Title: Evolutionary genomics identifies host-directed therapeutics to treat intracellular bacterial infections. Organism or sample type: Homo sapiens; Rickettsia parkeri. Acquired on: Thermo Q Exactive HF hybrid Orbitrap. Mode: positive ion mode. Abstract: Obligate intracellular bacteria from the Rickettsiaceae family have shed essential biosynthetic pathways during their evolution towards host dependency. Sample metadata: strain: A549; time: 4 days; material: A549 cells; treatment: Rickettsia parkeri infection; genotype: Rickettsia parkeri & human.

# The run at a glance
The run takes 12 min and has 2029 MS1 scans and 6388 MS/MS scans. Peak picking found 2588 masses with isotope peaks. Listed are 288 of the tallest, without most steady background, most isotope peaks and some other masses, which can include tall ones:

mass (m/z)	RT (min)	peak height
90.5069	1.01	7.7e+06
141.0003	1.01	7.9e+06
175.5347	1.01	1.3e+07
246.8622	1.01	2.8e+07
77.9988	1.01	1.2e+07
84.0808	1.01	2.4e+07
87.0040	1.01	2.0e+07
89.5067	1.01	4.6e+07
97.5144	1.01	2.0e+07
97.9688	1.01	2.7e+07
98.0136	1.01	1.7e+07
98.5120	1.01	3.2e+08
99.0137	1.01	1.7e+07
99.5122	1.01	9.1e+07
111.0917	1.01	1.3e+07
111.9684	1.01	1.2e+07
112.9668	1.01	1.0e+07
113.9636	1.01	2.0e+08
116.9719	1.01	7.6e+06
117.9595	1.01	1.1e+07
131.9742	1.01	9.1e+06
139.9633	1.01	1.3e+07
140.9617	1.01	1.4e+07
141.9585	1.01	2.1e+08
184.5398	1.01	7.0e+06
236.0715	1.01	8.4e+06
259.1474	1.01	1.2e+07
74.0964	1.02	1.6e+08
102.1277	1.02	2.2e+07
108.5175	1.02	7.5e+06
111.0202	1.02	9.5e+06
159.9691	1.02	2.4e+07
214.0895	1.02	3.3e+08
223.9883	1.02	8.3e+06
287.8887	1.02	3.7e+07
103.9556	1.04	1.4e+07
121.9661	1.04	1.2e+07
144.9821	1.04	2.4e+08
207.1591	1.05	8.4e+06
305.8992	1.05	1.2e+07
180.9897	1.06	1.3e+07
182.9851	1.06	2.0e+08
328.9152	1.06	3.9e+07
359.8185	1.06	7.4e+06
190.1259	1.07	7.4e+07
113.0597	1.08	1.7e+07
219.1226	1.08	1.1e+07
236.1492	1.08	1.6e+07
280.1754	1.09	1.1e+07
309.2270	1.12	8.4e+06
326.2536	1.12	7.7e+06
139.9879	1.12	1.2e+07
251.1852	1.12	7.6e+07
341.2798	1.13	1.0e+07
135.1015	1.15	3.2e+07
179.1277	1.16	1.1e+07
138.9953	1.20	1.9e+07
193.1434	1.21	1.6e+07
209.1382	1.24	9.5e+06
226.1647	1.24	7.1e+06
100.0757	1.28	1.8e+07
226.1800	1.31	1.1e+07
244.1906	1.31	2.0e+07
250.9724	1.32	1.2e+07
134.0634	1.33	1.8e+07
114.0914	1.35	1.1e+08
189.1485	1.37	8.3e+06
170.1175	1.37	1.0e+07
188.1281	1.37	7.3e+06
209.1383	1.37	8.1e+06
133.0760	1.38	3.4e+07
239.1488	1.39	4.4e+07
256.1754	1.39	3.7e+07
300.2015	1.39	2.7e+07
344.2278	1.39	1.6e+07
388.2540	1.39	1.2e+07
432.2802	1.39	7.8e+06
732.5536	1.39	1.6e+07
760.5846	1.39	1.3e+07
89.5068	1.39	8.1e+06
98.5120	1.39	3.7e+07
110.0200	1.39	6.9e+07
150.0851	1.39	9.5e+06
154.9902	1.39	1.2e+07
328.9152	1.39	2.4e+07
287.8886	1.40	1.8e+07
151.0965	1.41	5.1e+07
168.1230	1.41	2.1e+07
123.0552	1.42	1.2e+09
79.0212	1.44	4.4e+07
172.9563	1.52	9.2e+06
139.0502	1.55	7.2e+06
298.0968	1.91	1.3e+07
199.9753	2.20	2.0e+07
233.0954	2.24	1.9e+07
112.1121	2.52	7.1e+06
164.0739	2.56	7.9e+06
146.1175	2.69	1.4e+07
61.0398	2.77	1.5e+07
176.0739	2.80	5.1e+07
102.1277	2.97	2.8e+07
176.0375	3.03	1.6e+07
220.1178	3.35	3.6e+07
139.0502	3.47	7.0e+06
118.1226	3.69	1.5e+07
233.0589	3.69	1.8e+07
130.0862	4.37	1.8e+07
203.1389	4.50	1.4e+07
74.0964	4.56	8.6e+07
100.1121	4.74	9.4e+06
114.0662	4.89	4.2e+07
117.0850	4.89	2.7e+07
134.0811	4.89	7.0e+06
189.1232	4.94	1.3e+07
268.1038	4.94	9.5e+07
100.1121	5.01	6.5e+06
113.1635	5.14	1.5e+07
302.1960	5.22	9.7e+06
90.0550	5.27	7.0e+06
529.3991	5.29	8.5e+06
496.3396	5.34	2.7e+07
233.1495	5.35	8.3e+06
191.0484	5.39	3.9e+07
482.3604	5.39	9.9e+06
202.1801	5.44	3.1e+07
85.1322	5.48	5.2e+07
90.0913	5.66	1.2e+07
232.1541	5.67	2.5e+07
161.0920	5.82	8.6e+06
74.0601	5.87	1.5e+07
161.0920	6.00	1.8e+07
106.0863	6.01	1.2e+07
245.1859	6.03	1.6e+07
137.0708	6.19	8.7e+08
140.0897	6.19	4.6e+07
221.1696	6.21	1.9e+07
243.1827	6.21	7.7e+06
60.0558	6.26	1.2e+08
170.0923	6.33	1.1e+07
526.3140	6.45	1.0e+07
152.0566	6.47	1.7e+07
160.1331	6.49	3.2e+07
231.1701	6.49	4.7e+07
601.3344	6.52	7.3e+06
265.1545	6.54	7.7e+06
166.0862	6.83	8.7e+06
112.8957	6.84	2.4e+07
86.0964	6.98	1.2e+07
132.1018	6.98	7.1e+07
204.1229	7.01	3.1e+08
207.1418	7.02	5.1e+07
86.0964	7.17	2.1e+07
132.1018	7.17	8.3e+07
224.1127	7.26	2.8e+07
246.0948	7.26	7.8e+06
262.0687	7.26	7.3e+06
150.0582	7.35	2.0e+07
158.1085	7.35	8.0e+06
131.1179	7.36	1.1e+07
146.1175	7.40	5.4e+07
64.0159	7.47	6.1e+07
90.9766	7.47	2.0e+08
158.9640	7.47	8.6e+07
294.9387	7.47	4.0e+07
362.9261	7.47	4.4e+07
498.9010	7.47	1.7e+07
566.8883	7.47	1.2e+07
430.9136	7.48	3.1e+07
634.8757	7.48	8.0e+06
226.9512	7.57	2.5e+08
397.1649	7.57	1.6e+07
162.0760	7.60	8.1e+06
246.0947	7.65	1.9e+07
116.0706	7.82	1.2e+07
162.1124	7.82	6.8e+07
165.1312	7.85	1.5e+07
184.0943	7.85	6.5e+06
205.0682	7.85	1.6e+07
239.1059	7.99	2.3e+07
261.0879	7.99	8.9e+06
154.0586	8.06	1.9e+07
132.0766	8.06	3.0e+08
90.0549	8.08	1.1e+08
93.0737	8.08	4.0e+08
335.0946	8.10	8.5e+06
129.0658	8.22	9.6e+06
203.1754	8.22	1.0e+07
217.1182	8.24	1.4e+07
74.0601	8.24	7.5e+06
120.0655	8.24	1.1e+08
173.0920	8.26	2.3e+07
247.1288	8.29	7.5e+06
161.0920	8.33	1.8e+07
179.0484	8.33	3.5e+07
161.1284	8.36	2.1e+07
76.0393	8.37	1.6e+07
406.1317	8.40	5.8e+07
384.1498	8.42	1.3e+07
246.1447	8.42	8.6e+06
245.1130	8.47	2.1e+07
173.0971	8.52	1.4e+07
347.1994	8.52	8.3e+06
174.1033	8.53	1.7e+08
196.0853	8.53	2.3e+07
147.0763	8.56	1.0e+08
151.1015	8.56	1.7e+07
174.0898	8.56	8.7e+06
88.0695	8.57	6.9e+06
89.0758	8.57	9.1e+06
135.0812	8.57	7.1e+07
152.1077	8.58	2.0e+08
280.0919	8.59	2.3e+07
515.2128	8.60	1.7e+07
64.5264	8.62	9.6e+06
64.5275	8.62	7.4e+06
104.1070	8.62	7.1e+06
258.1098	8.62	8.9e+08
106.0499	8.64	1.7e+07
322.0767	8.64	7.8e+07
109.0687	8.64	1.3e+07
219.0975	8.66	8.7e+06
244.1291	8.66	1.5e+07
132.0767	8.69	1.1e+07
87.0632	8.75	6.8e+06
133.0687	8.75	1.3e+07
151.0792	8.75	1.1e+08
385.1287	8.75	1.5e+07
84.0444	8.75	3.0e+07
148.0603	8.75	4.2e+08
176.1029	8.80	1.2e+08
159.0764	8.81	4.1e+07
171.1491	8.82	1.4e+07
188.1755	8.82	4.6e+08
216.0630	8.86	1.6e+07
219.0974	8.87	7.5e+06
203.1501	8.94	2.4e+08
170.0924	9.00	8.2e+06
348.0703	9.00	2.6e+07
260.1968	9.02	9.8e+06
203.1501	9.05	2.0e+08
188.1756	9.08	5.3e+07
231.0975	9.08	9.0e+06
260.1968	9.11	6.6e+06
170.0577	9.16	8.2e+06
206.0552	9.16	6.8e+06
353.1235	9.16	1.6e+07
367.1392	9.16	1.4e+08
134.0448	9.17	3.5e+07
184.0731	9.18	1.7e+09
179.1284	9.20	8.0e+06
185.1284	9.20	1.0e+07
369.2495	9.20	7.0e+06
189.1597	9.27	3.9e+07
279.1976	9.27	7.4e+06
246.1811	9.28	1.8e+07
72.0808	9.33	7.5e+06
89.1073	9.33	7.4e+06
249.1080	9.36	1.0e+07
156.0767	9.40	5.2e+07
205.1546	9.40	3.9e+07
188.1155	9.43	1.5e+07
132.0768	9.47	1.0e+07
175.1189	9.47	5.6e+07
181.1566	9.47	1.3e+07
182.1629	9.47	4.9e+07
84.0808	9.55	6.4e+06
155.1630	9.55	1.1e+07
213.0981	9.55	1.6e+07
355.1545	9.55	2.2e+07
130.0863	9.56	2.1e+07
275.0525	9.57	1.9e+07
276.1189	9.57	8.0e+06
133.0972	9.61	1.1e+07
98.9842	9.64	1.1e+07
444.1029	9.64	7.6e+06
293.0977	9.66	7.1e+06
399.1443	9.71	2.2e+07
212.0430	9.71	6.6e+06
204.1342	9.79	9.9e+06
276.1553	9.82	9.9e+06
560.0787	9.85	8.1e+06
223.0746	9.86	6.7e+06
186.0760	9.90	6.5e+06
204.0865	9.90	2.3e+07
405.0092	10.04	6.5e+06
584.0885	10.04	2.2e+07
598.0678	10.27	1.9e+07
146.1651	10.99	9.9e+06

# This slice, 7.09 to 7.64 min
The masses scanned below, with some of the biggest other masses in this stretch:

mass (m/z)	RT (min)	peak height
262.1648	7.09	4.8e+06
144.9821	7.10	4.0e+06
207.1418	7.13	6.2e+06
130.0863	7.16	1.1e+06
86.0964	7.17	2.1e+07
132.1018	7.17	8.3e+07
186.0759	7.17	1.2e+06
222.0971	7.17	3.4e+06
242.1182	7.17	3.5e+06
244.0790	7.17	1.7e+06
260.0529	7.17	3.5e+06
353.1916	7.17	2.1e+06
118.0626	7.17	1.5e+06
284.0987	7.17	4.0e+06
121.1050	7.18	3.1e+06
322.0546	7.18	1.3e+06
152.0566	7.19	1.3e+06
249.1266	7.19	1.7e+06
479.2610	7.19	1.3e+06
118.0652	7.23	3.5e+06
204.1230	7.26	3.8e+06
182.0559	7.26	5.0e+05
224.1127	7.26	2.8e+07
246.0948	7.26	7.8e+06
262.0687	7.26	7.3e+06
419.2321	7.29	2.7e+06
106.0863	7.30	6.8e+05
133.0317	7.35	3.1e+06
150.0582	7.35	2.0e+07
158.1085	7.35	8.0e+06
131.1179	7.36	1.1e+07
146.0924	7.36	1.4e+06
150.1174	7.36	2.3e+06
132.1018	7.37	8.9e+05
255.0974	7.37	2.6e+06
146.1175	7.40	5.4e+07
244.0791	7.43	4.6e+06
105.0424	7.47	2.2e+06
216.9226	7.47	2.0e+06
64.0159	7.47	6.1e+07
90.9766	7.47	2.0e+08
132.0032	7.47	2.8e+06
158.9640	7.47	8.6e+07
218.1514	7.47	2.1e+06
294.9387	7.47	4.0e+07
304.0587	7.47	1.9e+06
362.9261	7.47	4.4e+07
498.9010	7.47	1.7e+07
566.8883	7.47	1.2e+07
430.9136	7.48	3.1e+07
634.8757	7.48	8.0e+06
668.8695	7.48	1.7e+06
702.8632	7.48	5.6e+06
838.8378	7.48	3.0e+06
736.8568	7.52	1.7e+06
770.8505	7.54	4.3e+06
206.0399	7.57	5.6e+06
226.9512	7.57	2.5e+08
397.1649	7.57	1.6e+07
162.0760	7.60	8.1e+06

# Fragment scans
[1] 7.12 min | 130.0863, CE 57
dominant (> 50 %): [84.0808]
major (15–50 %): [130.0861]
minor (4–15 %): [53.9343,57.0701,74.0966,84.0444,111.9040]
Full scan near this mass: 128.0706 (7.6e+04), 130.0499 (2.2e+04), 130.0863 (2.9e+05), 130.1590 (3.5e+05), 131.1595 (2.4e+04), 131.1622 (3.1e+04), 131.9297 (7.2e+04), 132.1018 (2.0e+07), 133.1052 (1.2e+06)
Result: Ion C6H12NO2+, likely [M+H]+ of C6H11NO2; structure open. (p = 1.00). Likely class: Carboxylic acids and derivatives.
Fragment ions:
m/z 57.0701 C4H9+ loss of C2H3NO2
m/z 74.0966 C4H12N+ loss of C2O2
m/z 84.0444 C4H6NO+ loss of C2H6O
m/z 84.0808 C5H10N+ loss of CH2O2
m/z 130.0861 C6H12NO2+ (precursor)
Ranked candidates for C6H11NO2 [M+H]+:
Pipecolic acid, O=C(O)C1CCCCN1 (0.10)
not listed (0.90)

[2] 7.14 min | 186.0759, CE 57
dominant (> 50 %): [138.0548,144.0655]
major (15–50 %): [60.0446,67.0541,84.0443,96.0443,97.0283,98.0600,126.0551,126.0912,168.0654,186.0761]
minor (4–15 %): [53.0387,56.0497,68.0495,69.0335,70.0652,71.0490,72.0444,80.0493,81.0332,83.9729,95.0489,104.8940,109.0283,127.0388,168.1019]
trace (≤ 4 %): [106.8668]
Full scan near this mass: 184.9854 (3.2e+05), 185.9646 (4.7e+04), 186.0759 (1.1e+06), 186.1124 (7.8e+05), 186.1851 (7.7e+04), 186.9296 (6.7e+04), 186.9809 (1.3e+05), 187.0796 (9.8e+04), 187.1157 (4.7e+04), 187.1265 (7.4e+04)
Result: The ion is C8H12NO4+. (p = 1.00). Likely class: Organooxygen compounds. Possibly formed in the source.
Fragment ions:
m/z 53.0387 C4H5+
m/z 56.0497 C3H6N+
m/z 60.0446 C2H6NO+
m/z 67.0541 C5H7+
m/z 68.0495 C4H6N+
m/z 69.0335 C4H5O+
m/z 70.0652 C4H8N+
m/z 71.0490 C4H7O+
m/z 72.0444 C3H6NO+
m/z 80.0493 C5H6N+
m/z 81.0332 C5H5O+
m/z 84.0443 C4H6NO+
m/z 95.0489 C6H7O+ loss of C2H5NO3
m/z 96.0443 C5H6NO+ loss of C3H6O3
m/z 97.0283 C5H5O2+ loss of C3H7NO2
m/z 98.0600 C5H8NO+ loss of C3H4O3
m/z 109.0283 C6H5O2+ loss of C2H7NO2
m/z 126.0551 C6H8NO2+ loss of C2H4O2
m/z 127.0388 C6H7O3+ loss of C2H5NO
m/z 138.0548 C7H8NO2+ loss of CH4O2
m/z 144.0655 C6H10NO3+ loss of C2H2O
m/z 168.0654 C8H10NO3+ loss of H2O
m/z 186.0761 C8H12NO4+ (precursor)

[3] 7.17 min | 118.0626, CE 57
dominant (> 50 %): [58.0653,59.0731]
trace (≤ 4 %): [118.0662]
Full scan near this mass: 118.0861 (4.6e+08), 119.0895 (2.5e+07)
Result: The ion is C6H9NNa+. This ion alone may not settle the call. (p = 0.95).
Fragment ions:
m/z 58.0653 C3H8N+ loss of C3HNa

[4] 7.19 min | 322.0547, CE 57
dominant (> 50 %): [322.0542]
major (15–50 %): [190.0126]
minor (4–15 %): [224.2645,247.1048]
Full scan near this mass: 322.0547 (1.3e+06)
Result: Ion C10H13KN5O5+, likely [M+K]+ of C10H13N5O5; structure open. (p = 0.91). Likely class: Purine nucleosides. This ion alone may not settle the call.
Fragment ions:
m/z 190.0126 C5H5KN5O+
m/z 322.0542 C10H13KN5O5+ (precursor)

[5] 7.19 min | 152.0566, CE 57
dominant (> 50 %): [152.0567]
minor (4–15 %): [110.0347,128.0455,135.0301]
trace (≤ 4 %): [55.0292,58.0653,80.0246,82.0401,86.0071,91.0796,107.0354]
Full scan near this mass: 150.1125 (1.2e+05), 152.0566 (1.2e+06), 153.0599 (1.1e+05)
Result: The ion is C5H6N5O+. (p = 1.00). Likely class: Imidazopyrimidines.
Fragment ions:
m/z 55.0292 C2H3N2+ loss of C3H3N3O
m/z 80.0246 C3H2N3+ loss of C2H4N2O
m/z 82.0401 C3H4N3+ loss of C2H2N2O
m/z 107.0354 C4H3N4+ loss of CH3NO
m/z 110.0347 C4H4N3O+ loss of CH2N2
m/z 135.0301 C5H3N4O+ loss of NH3
m/z 152.0567 C5H6N5O+ (precursor)

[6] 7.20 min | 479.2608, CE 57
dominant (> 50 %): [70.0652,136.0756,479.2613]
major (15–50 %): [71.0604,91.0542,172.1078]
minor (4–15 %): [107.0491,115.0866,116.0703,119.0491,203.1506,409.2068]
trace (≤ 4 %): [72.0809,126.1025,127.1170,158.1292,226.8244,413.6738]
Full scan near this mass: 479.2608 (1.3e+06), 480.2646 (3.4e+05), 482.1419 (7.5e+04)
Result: Ion C22H35N6O6+, likely [M+H]+ of C22H34N6O6; structure open. (p = 0.98).
Fragment ions:
m/z 70.0652 C4H8N+
m/z 71.0604 C3H7N2+
m/z 72.0809 C4H10N+
m/z 91.0542 C7H7+
m/z 107.0491 C7H7O+
m/z 115.0866 C5H11N2O+
m/z 116.0703 C5H10NO2+
m/z 119.0491 C8H7O+
m/z 126.1025 C6H12N3+
m/z 136.0756 C8H10NO+
m/z 158.1292 C7H16N3O+
m/z 172.1078 C7H14N3O2+
m/z 203.1506 C8H19N4O2+
m/z 479.2613 C22H35N6O6+ (precursor)

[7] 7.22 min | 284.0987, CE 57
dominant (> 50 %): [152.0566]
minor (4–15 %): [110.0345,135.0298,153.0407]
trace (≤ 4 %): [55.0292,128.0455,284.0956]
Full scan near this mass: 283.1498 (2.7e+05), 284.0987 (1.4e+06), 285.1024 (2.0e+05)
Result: Appears at about the same time as scan 4, and the two masses fit one molecule, C10H13N5O5, as [M+K]+ there and [M+H]+ here. So this ion is probably C10H14N5O5+.
Fragment ions:
m/z 110.0345 C4H4N3O+
m/z 135.0298 C5H3N4O+
m/z 152.0566 C5H6N5O+
m/z 153.0407 C5H5N4O2+
m/z 284.0956 C10H14N5O5+ (precursor)
Ranked candidates for C10H13N5O5 [M+H]+:
Guanosine, Nc1nc2c(ncn2C2OC(CO)C(O)C2O)c(=O)[nH]1 (0.43)
not listed (0.57)

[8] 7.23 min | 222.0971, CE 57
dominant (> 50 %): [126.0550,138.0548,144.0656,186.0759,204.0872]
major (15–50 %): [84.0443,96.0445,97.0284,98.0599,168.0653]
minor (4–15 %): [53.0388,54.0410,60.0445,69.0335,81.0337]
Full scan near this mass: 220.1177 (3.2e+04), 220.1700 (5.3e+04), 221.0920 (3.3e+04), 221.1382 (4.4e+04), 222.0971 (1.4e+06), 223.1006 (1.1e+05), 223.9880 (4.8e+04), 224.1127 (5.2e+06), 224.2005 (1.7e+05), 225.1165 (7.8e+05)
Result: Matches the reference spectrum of N-acetylglucosamine. Formula C8H15NO6, ion [M+H]+, structure CC(=O)NC1C(O)OC(CO)C(O)C1O. Ambiguous: N-Acetyl-D-Mannosamine (CC(O)=NC(C=O)C(O)C(O)C(O)CO) fits too. Compound class: Organic oxygen compounds > Organooxygen compounds.
Fragment ions:
m/z 60.0445 C2H6NO+
m/z 69.0335 C4H5O+
m/z 81.0337 C5H5O+
m/z 84.0443 C4H6NO+
m/z 96.0445 C5H6NO+
m/z 97.0284 C5H5O2+
m/z 98.0599 C5H8NO+
m/z 126.0550 C6H8NO2+
m/z 138.0548 C7H8NO2+
m/z 144.0656 C6H10NO3+ loss of C2H6O3
m/z 168.0653 C8H10NO3+ loss of 3 H2O
m/z 186.0759 C8H12NO4+ loss of 2 H2O
m/z 204.0872 C8H14NO5+ loss of H2O

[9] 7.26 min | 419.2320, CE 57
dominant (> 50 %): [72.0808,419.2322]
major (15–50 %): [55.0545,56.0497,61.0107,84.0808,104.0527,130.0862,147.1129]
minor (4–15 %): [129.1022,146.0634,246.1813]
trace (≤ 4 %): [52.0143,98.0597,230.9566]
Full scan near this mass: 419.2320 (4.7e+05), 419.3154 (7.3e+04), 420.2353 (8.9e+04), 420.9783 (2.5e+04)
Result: Ion C18H35N4O5S+, likely [M+H]+ of C18H34N4O5S; structure open. (p = 0.98). Likely class: Polypeptides.
Fragment ions:
m/z 55.0545 C4H7+
m/z 56.0497 C3H6N+
m/z 61.0107 C2H5S+
m/z 72.0808 C4H10N+
m/z 84.0808 C5H10N+
m/z 104.0527 C4H10NS+
m/z 129.1022 C6H13N2O+
m/z 130.0862 C6H12NO2+
m/z 146.0634 C6H12NOS+
m/z 147.1129 C6H15N2O2+
m/z 246.1813 C11H24N3O3+
m/z 419.2322 C18H35N4O5S+ (precursor)
Ranked candidates for C18H34N4O5S [M+H]+:
CSCCC(NC(C)=O)C(=O)NC(C(=O)NC(CCCCN)C(=O)O)C(C)C (in silico) (0.22)
not listed (0.78)

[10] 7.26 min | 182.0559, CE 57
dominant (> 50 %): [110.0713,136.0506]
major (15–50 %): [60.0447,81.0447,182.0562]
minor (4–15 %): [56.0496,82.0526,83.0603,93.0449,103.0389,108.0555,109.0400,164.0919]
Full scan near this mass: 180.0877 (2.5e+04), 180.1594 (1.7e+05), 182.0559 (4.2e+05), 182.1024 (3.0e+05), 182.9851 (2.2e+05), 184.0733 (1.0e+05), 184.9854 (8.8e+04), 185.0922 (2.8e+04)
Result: Ion C7H8N3O3+, likely [M+H]+ of C7H7N3O3; structure open. (p = 0.82). Likely class: Carboxylic acids and derivatives.
Fragment ions:
m/z 56.0496 C3H6N+
m/z 81.0447 C4H5N2+
m/z 83.0603 C4H7N2+ loss of C3HNO3
m/z 93.0449 C5H5N2+ loss of C2H3NO3
m/z 108.0555 C5H6N3+ loss of C2H2O3
m/z 109.0400 C5H5N2O+ loss of C2H3NO2
m/z 110.0713 C5H8N3+ loss of C2O3
m/z 136.0506 C6H6N3O+ loss of CH2O2
m/z 182.0562 C7H8N3O3+ (precursor)
Ranked candidates for C7H7N3O3 [M+H]+:
O=C(O)C1Cc2cncn2C(=O)N1 (0.31)
4-(1H-imidazol-5-ylmethyl)-1,3-oxazolidine-2,5-dione, O=C1NC(Cc2cnc[nH]2)C(=O)O1 (0.03)
O=C1NC(C(=O)O)Cc2[nH]cnc21 (in silico) (0.03)
not listed (0.63)

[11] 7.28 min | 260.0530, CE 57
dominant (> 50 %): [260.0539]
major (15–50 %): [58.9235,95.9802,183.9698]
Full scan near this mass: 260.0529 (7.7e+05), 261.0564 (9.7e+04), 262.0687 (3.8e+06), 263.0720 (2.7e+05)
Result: Elutes with scan 8, and together they fit one molecule, C8H15NO6, as [M+H]+ there and [M+K]+ here. The ion is then C8H15KNO6+.

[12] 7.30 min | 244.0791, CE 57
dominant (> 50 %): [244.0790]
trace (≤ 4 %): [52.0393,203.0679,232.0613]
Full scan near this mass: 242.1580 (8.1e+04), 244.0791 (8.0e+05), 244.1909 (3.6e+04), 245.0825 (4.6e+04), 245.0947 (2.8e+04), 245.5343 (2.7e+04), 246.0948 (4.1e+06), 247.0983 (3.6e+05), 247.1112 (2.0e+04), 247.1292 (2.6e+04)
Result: The ion is C8H15NNaO6+. A better scan would help confirm this.

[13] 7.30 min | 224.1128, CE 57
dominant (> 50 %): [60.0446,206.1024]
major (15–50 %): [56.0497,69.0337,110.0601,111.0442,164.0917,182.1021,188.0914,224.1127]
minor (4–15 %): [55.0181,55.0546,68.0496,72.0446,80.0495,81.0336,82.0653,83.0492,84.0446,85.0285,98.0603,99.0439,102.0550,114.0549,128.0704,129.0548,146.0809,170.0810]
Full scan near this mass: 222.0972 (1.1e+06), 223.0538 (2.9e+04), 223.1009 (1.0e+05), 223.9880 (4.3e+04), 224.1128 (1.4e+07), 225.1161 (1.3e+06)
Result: Ion C8H18NO6+, likely [M+H]+ of C8H17NO6; structure open. (p = 1.00). Likely class: Organooxygen compounds.
Fragment ions:
m/z 55.0181 C3H3O+
m/z 55.0546 C4H7+
m/z 56.0497 C3H6N+
m/z 60.0446 C2H6NO+
m/z 68.0496 C4H6N+
m/z 69.0337 C4H5O+
m/z 72.0446 C3H6NO+
m/z 80.0495 C5H6N+
m/z 81.0336 C5H5O+
m/z 82.0653 C5H8N+
m/z 83.0492 C5H7O+
m/z 84.0446 C4H6NO+
m/z 85.0285 C4H5O2+
m/z 98.0603 C5H8NO+
m/z 99.0439 C5H7O2+
m/z 102.0550 C4H8NO2+
m/z 110.0601 C6H8NO+
m/z 111.0442 C6H7O2+
m/z 114.0549 C5H8NO2+
m/z 128.0704 C6H10NO2+
m/z 129.0548 C6H9O3+
m/z 146.0809 C6H12NO3+ loss of C2H6O3
m/z 164.0917 C6H14NO4+ loss of C2H4O2
m/z 170.0810 C8H12NO3+ loss of 3 H2O
m/z 182.1021 C6H16NO5+ loss of C2H2O
m/z 188.0914 C8H14NO4+ loss of 2 H2O
m/z 206.1024 C8H16NO5+ loss of H2O
m/z 224.1127 C8H18NO6+ (precursor)
Ranked candidates for C8H17NO6 [M+H]+:
N-(1,3,4,5,6-pentahydroxyhexan-2-yl)acetamide, CC(=O)NC(CO)C(O)C(O)C(O)CO (0.45)
N-[(2S,3R,4R,5R)-2,3,4,5,6-pentahydroxyhexyl]acetamide, CC(=O)NCC(O)C(O)C(O)C(O)CO (0.10)
CC(=O)NC(CO)C(O)C(CO)OCO (0.04)
not listed (0.41)

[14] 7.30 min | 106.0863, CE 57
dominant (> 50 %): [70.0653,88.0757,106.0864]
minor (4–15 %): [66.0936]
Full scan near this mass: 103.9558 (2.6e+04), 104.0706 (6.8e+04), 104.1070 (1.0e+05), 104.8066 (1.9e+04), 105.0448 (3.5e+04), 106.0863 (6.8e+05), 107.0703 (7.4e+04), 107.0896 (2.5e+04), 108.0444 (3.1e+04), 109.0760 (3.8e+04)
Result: Ion C4H12NO2+, likely [M+H]+ of C4H11NO2; structure open. (p = 0.78).
Fragment ions:
m/z 70.0653 C4H8N+ loss of 2 H2O
m/z 88.0757 C4H10NO+ loss of H2O
m/z 106.0864 C4H12NO2+ (precursor)
Ranked candidates for C4H11NO2 [M+H]+:
Diethanolamine, OCCNCCO (0.06)
1-[hydroxy(methyl)amino]propan-2-ol, CC(O)CN(C)O (0.06)
1-aminobutane-1,3-diol, CC(O)CC(N)O (0.03)
1-(methylamino)propane-2,2-diol, CNCC(C)(O)O (0.03)
not listed (0.82)

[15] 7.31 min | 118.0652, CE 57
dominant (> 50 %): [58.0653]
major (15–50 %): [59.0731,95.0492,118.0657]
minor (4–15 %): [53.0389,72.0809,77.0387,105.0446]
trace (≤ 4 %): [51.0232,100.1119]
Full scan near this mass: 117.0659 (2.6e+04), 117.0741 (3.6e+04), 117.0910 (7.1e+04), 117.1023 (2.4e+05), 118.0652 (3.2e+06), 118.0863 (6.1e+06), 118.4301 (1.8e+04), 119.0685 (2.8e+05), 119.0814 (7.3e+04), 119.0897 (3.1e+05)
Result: The ion is C8H8N+. The spectrum may be mixed.

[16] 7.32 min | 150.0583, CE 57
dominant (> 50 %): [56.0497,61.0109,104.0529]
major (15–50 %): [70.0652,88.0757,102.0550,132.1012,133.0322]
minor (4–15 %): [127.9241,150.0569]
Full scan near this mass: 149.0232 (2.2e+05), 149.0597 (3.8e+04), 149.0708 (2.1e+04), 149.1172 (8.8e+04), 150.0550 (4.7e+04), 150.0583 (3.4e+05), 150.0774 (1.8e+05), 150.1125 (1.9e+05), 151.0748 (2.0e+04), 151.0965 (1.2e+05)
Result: Putatively Methionine (C5H11NO2S, [M+H]+): O=C(O)C(N)CCSC. Belongs to Organic acids and derivatives > Carboxylic acids and derivatives.
Fragment ions:
m/z 56.0497 C3H6N+ loss of C2H6O2S
m/z 61.0109 C2H5S+ loss of C3H7NO2
m/z 102.0550 C4H8NO2+ loss of CH4S
m/z 104.0529 C4H10NS+ loss of CH2O2
m/z 133.0322 C5H9O2S+ loss of NH3
m/z 150.0569 C5H12NO2S+ (precursor)

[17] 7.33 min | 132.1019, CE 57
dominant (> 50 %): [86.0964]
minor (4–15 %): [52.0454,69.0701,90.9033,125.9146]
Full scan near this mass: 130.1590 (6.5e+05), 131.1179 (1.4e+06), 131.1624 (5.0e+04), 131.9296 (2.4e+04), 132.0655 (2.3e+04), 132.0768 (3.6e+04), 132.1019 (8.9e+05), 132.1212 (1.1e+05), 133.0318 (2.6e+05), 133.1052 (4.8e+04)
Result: Ion C6H14NO2+, likely [M+H]+ of C6H13NO2; structure open. (p = 0.89). Likely class: Carboxylic acids and derivatives.
Fragment ions:
m/z 69.0701 C5H9+ loss of CH5NO2
m/z 86.0964 C5H12N+ loss of CH2O2
Ranked candidates for C6H13NO2 [M+H]+:
Leucine, CC(C)CC(N)C(=O)O (0.27)
Norleucine, CCCCC(N)C(=O)O (0.03)
not listed (0.70)

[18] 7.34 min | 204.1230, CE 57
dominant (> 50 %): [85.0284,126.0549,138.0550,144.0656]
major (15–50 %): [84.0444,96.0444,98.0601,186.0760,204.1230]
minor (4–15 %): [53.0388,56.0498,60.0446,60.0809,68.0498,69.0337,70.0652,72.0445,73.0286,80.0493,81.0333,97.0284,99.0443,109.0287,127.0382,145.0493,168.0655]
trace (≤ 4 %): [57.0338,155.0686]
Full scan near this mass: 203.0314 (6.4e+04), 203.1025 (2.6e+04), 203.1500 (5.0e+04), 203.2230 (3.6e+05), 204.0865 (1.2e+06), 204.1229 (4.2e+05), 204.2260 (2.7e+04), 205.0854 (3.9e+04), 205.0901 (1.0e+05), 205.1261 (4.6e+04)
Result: [M]+ of C9H18NO4; a weak lead is Acetylcarnitine, CC(=O)OC(CC(=O)O)C[N+](C)(C)C or something close to it. (p = 0.55) The spectrum may be mixed.
Fragment ions:
m/z 53.0388 C4H5+
m/z 56.0498 C3H6N+
m/z 60.0446 C2H6NO+
m/z 60.0809 C3H10N+
m/z 68.0498 C4H6N+
m/z 69.0337 C4H5O+
m/z 70.0652 C4H8N+
m/z 72.0445 C3H6NO+
m/z 73.0286 C3H5O2+
m/z 80.0493 C5H6N+
m/z 81.0333 C5H5O+
m/z 84.0444 C4H6NO+
m/z 85.0284 C4H5O2+
m/z 96.0444 C5H6NO+
m/z 97.0284 C5H5O2+
m/z 98.0601 C5H8NO+
m/z 99.0443 C5H7O2+
m/z 109.0287 C6H5O2+
m/z 126.0549 C6H8NO2+
m/z 127.0382 C6H7O3+
m/z 138.0550 C7H8NO2+
m/z 144.0656 C6H10NO3+ loss of C3H8O
m/z 145.0493 C6H9O4+ loss of C3H9N
m/z 204.1230 C9H18NO4+ (precursor)

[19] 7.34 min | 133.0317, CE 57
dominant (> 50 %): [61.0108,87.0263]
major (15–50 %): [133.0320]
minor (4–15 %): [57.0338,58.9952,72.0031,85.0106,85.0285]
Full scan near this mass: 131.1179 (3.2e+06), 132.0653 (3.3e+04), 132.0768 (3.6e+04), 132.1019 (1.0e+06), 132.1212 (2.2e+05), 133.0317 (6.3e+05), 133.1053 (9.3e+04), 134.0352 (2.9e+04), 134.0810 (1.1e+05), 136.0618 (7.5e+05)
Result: Appears at about the same time as scan 16, and together they fit one molecule, C5H11NO2S, as [M+H]+ there and [M+H-NH3]+ here. That would make the ion C5H9O2S+.
Fragment ions:
m/z 57.0338 C3H5O+ loss of C2H4OS
m/z 58.9952 C2H3S+ loss of C3H6O2
m/z 61.0108 C2H5S+ loss of C3H4O2
m/z 85.0106 C4H5S+ loss of CH4O2
m/z 85.0285 C4H5O2+ loss of CH4S
m/z 87.0263 C4H7S+ loss of CH2O2
m/z 133.0320 C5H9O2S+ (precursor)

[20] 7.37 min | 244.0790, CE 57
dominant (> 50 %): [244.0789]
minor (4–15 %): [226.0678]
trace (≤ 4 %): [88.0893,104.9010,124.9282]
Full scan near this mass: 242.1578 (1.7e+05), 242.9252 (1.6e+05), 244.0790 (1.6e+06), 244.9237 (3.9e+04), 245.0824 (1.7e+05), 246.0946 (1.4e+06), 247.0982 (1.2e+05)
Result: Tentative composition C8H15NNaO6+.

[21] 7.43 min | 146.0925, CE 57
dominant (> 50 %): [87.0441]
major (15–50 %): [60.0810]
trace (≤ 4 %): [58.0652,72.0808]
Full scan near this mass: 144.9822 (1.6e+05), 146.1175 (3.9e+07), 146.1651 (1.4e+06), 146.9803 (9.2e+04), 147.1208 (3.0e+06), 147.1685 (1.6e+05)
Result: The ion is C5H12N3O2+. (p = 1.00).
Fragment ions:
m/z 60.0810 C3H10N+ loss of C2H2N2O2
m/z 87.0441 C4H7O2+ loss of CH5N3
Ranked candidates for C5H11N3O2 [M+H]+:
4-guanidinobutanoic acid, NC(N)=NCCCC(=O)O (0.26)
not listed (0.74)

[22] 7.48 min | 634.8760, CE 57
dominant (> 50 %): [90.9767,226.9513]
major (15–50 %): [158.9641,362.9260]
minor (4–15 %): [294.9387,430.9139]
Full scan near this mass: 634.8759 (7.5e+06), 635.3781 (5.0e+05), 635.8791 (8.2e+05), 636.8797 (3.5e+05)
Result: Reads as salt cluster ion. (p = 0.80)

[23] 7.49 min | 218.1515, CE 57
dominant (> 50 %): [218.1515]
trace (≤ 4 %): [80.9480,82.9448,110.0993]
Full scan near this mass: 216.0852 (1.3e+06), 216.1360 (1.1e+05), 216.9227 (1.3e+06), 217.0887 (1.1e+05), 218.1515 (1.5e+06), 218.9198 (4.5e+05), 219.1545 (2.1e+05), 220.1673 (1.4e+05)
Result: The ion is C12H21NNaO+. This ion alone may not settle the call.

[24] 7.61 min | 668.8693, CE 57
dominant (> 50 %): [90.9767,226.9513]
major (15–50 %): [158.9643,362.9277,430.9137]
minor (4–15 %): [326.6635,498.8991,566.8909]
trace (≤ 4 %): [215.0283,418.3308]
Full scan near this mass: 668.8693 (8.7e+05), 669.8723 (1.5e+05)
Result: Reads as inorganic or metal-containing ion. (p = 0.80)

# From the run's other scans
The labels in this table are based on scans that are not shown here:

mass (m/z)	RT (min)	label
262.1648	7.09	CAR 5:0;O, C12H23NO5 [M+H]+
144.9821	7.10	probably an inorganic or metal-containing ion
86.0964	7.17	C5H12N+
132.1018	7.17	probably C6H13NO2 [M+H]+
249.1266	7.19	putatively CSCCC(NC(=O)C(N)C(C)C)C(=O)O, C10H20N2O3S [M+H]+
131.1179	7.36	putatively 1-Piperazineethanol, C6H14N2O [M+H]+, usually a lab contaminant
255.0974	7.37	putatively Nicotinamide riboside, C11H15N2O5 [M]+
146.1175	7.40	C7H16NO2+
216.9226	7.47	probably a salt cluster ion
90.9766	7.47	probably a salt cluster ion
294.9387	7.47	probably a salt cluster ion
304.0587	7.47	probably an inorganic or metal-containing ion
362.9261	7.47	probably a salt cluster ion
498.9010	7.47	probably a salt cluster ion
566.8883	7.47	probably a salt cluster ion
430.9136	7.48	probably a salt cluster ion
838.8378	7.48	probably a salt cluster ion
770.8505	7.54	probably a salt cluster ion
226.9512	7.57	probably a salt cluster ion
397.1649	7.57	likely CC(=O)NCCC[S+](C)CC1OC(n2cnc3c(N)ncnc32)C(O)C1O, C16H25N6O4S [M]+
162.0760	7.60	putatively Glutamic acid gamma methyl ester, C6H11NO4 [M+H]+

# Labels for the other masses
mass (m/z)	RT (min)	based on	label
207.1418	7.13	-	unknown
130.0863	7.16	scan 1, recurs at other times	probably C6H11NO2 [M+H]+ (perhaps background, or a peak's tail)
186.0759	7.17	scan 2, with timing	probably [M+H-2H2O]+ of the molecule that gives 222.0971 (putatively N-acetylglucosamine or an isomer)
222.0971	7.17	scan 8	putatively N-acetylglucosamine or an isomer, C8H15NO6 [M+H]+
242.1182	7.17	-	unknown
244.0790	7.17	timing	probably [M+Na]+ of the molecule that gives 222.0971 (putatively N-acetylglucosamine or an isomer)
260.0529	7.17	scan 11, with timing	probably [M+K]+ of the molecule that gives 222.0971 (putatively N-acetylglucosamine or an isomer)
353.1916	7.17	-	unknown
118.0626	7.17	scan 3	probably C6H9NNa+
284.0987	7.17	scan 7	probably C10H13N5O5 [M+H]+
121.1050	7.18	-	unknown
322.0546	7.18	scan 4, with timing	probably [M+K]+ of the molecule that gives 284.0987 (C10H13N5O5)
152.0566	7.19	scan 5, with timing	C5H6N5O+, probably an in-source fragment of the molecule that gives 284.0987 (C10H13N5O5)
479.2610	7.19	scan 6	probably C22H34N6O6 [M+H]+
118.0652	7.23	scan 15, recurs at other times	probably C8H8N+ (the spectrum may be mixed) (perhaps background, or a peak's tail)
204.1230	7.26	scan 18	tentatively Acetylcarnitine or an isomer, C9H18NO4 [M]+ (the spectrum may be mixed)
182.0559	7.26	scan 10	probably C7H7N3O3 [M+H]+
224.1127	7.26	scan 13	probably C8H17NO6 [M+H]+
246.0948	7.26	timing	probably [M+Na]+ of the molecule that gives 224.1127 (C8H17NO6)
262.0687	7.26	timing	probably [M+K]+ of the molecule that gives 224.1127 (C8H17NO6)
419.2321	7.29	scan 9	probably C18H34N4O5S [M+H]+
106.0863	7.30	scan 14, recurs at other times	probably C4H11NO2 [M+H]+ (perhaps background, or a peak's tail)
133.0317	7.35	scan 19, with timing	probably [M+H-NH3]+ of the molecule that gives 150.0582 (putatively Methionine)
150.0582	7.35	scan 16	putatively Methionine, C5H11NO2S [M+H]+
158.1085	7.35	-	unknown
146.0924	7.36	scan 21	C5H12N3O2+
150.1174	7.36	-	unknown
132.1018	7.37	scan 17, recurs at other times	probably C6H13NO2 [M+H]+ (perhaps background, or a peak's tail)
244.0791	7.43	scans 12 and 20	probably C8H15NNaO6+
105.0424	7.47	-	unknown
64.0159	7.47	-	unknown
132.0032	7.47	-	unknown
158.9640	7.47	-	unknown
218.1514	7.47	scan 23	probably C12H21NNaO+
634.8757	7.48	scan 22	probably a salt cluster ion
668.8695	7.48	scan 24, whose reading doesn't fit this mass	unknown
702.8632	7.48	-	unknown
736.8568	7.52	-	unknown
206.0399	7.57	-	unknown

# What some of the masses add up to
- At 7.17 min, 4 masses probably come from one molecule, putatively N-acetylglucosamine or an isomer (C8H15NO6): 222.0971 [M+H]+, 244.0790 [M+Na]+, 260.0529 [M+K]+ and 186.0759 [M+H-2H2O]+.
- At 7.17 min, 3 masses probably come from one molecule, C10H13N5O5: 284.0987 [M+H]+, 322.0546 [M+K]+ and 152.0566 fragment.
- At 7.26 min, 3 masses probably come from one molecule, C8H17NO6: 224.1127 [M+H]+, 246.0948 [M+Na]+ and 262.0687 [M+K]+.
- At 7.35 min, 2 masses probably come from one molecule, putatively Methionine (C5H11NO2S): 150.0582 [M+H]+ and 133.0317 [M+H-NH3]+.